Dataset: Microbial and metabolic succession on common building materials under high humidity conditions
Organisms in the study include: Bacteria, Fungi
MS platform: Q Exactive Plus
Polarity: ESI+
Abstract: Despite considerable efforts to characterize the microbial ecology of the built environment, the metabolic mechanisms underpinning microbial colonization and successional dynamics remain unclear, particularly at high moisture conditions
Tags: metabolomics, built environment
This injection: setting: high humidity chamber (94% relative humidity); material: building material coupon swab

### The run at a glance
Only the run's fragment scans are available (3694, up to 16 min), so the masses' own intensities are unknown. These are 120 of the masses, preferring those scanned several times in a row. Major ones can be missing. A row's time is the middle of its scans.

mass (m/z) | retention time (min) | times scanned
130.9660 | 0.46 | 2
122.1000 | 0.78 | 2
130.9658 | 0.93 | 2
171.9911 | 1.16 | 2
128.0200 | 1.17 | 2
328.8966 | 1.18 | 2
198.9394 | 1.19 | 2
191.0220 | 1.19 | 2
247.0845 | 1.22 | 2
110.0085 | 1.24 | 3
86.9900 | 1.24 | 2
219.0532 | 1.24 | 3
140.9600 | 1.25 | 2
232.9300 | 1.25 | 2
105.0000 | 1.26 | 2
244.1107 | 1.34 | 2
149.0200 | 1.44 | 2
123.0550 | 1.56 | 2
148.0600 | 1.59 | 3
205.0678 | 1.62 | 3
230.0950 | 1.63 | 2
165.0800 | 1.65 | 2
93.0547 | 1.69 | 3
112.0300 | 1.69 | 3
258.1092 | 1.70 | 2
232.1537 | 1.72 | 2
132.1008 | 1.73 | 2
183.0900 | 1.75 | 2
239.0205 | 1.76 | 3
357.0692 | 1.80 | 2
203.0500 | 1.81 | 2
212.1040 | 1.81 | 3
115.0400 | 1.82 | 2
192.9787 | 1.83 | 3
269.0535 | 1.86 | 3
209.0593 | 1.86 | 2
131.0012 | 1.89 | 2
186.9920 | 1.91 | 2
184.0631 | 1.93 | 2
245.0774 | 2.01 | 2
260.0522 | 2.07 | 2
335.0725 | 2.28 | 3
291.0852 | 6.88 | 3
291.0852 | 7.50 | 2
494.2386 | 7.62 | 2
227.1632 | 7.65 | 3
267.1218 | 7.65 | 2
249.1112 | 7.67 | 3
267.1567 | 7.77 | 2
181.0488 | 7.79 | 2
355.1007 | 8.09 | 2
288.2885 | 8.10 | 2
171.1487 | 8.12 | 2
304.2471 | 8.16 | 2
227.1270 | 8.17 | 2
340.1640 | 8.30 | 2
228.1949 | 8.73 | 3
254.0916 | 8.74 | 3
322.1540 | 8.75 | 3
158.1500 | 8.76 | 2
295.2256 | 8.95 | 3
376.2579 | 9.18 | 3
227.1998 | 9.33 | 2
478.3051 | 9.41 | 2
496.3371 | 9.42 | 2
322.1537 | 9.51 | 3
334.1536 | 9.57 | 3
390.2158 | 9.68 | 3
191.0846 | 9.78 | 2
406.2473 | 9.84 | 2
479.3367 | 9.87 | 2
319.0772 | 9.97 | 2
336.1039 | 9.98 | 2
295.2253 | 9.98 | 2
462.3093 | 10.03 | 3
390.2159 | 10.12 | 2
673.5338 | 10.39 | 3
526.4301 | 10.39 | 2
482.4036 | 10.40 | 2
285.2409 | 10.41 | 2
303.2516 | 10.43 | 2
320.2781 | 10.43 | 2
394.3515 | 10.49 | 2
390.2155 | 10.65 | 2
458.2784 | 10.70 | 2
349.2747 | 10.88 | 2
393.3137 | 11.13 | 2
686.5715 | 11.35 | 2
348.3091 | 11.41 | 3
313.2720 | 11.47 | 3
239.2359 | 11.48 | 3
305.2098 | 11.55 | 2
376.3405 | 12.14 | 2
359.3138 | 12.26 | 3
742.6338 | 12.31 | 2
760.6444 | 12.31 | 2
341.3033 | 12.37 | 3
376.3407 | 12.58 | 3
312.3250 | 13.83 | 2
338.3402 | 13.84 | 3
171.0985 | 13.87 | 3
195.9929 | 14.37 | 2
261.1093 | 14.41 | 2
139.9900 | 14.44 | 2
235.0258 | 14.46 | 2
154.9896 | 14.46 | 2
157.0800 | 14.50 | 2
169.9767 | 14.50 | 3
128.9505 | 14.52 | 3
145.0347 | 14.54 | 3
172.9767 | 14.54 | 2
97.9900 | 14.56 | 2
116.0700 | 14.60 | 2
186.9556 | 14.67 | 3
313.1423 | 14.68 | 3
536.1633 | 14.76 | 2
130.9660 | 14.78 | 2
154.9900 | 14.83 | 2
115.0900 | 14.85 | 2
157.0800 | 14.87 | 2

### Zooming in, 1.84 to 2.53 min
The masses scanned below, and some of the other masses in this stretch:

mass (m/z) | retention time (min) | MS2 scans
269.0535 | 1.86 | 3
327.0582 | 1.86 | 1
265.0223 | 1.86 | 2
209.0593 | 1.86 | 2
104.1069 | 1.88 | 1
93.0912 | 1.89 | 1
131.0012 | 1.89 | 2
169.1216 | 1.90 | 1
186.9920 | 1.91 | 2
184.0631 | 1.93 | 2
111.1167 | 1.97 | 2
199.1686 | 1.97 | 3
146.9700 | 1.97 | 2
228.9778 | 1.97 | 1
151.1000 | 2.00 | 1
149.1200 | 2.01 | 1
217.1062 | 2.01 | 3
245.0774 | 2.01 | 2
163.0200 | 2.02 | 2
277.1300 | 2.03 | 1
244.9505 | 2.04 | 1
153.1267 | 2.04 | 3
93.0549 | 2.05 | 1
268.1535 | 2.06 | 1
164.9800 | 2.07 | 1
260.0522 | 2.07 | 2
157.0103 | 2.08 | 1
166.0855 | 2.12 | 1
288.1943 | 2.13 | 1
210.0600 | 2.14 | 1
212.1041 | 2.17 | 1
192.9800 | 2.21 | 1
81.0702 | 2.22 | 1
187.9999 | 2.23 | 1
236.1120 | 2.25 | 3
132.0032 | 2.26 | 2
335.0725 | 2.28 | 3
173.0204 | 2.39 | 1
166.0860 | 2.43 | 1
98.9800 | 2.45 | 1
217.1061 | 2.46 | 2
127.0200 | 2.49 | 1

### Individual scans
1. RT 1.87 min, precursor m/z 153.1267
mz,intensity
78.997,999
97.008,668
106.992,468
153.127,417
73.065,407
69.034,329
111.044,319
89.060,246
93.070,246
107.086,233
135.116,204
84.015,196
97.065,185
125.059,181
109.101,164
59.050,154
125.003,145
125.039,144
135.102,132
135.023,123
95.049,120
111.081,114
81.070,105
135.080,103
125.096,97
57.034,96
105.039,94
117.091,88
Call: Likely formula C10H16O ([M+H]+, ion C10H17O+). Some main peaks are unassigned, so the spectrum may be mixed.

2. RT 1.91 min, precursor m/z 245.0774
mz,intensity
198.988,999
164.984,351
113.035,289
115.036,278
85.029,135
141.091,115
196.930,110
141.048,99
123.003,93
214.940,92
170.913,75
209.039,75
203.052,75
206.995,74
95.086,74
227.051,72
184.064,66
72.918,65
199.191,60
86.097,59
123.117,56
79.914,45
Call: Best ion formula, uncertain: C12H14NaO4+. This scan alone may not settle the call. Some main peaks are unassigned, so the spectrum may be mixed.

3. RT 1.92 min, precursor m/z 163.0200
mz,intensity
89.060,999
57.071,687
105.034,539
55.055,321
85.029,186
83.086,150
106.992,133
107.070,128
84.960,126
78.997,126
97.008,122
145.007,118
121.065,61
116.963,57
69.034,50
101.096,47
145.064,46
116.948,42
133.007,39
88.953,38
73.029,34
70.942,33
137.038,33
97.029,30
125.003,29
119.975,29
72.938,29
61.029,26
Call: Unknown.

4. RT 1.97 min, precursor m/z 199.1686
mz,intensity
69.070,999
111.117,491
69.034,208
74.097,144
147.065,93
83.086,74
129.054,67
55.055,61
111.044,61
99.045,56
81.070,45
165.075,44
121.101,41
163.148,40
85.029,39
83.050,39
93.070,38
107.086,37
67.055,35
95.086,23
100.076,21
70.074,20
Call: Likely formula C12H22O2 ([M+H]+, ion C12H23O2+).
Fragment ions: 55.055 C4H7+ (C8H16O2 lost) | 69.034 C4H5O+ (C8H18O lost) | 69.070 C5H9+ (C7H14O2 lost) | 81.070 C6H9+ (C6H14O2 lost) | 83.086 C6H11+ (C6H12O2 lost) | 99.045 C5H7O2+ (C7H16 lost) | 111.117 C8H15+ (C4H8O2 lost) | 121.101 C9H13+ | 163.148 C12H19+ (2 H2O lost)

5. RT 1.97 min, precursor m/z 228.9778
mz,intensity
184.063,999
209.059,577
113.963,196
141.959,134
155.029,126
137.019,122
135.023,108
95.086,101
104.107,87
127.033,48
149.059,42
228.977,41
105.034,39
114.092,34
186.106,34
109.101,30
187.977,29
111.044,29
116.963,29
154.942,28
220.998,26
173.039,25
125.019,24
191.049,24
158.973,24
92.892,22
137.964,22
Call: Unassigned.

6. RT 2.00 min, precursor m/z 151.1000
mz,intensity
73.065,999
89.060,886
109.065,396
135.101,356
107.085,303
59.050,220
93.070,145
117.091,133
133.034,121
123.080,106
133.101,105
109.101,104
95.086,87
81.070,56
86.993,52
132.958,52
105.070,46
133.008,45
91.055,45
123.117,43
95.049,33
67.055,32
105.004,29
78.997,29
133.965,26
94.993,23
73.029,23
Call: By mass alone: 109.101 C8H13+, 107.085 C8H11+, 95.086 C7H11+, 93.070 C7H9+, 81.070 C6H9+.

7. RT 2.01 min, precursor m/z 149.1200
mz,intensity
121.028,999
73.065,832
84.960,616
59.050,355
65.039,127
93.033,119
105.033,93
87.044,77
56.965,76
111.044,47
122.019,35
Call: Unknown.

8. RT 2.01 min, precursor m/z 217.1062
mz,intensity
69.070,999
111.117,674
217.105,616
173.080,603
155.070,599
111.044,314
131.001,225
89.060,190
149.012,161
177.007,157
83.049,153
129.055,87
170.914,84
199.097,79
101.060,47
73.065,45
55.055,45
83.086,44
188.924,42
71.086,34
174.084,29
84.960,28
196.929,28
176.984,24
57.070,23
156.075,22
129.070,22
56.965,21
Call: Likely formula C10H16O5 ([M+H]+, ion C10H17O5+).
Fragment ions: 55.055 C4H7+ (C6H10O5 lost) | 69.070 C5H9+ (C5H8O5 lost) | 73.065 C4H9O+ (C6H8O4 lost) | 83.049 C5H7O+ (C5H10O4 lost) | 83.086 C6H11+ (C4H6O5 lost) | 89.060 C4H9O2+ (C6H8O3 lost) | 101.060 C5H9O2+ (C5H8O3 lost) | 111.044 C6H7O2+ (C4H10O3 lost) | 111.117 C8H15+ (C2H2O5 lost) | 129.055 C6H9O3+ (C4H8O2 lost) | 155.070 C8H11O3+ (C2H6O2 lost) | 173.080 C8H13O4+ (C2H4O lost) | 199.097 C10H15O4+ (H2O lost) | 217.105 C10H17O5+ (precursor)

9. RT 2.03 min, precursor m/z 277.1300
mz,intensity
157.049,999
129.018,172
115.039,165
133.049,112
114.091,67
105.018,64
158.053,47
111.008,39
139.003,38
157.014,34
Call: By mass alone: 115.039 C5H7O3+, 105.018 C3H5O4+.

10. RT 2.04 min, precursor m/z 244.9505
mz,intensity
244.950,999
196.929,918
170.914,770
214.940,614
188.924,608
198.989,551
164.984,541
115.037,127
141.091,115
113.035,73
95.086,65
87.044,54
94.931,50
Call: Reads as inorganic or metal-containing ion.

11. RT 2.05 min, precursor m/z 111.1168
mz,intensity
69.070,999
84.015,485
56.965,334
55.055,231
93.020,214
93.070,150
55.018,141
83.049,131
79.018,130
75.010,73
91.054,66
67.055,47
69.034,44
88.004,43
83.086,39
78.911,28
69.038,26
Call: Best ion formula, uncertain: C8H15+.

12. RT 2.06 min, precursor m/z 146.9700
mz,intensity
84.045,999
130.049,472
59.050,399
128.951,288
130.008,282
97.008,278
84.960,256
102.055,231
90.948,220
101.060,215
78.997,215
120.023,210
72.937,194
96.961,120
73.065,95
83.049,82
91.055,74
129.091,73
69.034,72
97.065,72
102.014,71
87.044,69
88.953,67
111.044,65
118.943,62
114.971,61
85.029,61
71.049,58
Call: No annotation.

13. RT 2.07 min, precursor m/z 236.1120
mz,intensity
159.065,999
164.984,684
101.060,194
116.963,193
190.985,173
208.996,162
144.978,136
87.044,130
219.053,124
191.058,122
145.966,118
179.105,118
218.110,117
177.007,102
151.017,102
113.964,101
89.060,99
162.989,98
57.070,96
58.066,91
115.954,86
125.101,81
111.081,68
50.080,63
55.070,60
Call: Best ion formula, uncertain: C9H18NO6+.

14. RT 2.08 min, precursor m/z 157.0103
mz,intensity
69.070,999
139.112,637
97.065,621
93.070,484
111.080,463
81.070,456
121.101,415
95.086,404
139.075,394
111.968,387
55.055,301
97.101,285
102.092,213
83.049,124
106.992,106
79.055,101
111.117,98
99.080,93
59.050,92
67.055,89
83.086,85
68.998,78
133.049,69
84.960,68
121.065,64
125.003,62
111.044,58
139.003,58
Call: Unknown.

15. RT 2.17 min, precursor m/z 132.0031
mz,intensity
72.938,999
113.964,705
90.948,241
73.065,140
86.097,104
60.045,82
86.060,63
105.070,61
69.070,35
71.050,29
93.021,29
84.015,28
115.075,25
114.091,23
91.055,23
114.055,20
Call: Not annotated.

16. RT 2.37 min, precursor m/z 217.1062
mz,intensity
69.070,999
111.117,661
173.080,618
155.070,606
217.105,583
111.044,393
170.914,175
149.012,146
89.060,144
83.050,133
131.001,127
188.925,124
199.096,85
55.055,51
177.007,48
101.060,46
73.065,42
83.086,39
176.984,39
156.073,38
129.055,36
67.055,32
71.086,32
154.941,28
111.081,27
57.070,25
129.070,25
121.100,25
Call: Likely formula C10H16O5 ([M+H]+, ion C10H17O5+).
Fragment ions: 55.055 C4H7+ (C6H10O5 lost) | 69.070 C5H9+ (C5H8O5 lost) | 73.065 C4H9O+ (C6H8O4 lost) | 83.050 C5H7O+ (C5H10O4 lost) | 89.060 C4H9O2+ (C6H8O3 lost) | 101.060 C5H9O2+ (C5H8O3 lost) | 111.044 C6H7O2+ (C4H10O3 lost) | 111.117 C8H15+ (C2H2O5 lost) | 155.070 C8H11O3+ (C2H6O2 lost) | 173.080 C8H13O4+ (C2H4O lost) | 199.096 C10H15O4+ (H2O lost) | 217.105 C10H17O5+ (precursor)

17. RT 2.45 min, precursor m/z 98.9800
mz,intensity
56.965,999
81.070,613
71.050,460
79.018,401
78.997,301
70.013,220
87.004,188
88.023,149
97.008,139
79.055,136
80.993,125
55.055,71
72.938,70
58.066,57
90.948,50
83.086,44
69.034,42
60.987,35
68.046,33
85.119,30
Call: No annotation.

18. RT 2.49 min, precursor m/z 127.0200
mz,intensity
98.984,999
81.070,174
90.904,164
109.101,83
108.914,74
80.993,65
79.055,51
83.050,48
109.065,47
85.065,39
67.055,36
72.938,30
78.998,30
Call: By mass alone: 79.055 C6H7+.

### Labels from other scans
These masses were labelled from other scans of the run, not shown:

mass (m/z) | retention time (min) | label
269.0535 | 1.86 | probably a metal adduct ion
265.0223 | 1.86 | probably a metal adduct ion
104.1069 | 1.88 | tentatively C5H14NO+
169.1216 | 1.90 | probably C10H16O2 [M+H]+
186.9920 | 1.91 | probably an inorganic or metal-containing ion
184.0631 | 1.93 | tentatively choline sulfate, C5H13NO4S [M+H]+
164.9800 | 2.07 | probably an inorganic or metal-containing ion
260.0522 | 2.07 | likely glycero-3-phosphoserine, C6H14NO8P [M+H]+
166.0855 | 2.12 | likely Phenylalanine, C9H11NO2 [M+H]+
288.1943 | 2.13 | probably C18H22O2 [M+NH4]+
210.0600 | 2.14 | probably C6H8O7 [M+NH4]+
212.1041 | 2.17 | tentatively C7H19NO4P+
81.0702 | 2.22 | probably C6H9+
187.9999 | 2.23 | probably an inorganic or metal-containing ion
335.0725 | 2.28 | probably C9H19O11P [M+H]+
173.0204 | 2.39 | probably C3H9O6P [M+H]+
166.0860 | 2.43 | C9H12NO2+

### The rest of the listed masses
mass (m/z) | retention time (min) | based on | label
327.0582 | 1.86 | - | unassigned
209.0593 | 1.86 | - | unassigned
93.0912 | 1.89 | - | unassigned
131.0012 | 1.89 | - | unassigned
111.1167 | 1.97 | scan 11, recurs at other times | tentatively C8H15+ (perhaps background, or a peak's tail)
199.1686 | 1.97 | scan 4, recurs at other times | probably C12H22O2 [M+H]+ (perhaps background, or a peak's tail)
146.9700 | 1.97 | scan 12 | unassigned
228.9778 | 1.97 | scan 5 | unassigned
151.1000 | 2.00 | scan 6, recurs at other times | unassigned (perhaps background, or a peak's tail)
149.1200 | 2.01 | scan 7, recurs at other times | unassigned (perhaps background, or a peak's tail)
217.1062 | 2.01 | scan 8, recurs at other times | probably C10H16O5 [M+H]+ (perhaps background, or a peak's tail)
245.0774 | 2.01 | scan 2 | tentatively C12H14NaO4+ (the spectrum may be mixed)
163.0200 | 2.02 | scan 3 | unassigned
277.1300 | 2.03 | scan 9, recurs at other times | unassigned (perhaps background, or a peak's tail)
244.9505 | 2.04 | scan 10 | probably an inorganic or metal-containing ion
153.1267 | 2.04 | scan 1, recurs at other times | probably C10H16O [M+H]+ (the spectrum may be mixed) (perhaps background, or a peak's tail)
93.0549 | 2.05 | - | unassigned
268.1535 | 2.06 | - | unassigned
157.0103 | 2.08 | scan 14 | unassigned
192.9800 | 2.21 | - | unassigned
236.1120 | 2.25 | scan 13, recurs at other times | tentatively C9H18NO6+ (perhaps background, or a peak's tail)
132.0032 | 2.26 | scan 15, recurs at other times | unassigned (perhaps background, or a peak's tail)
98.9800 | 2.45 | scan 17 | unassigned
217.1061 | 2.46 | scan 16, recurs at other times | probably C10H16O5 [M+H]+ (perhaps background, or a peak's tail)
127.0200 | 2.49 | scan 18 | unassigned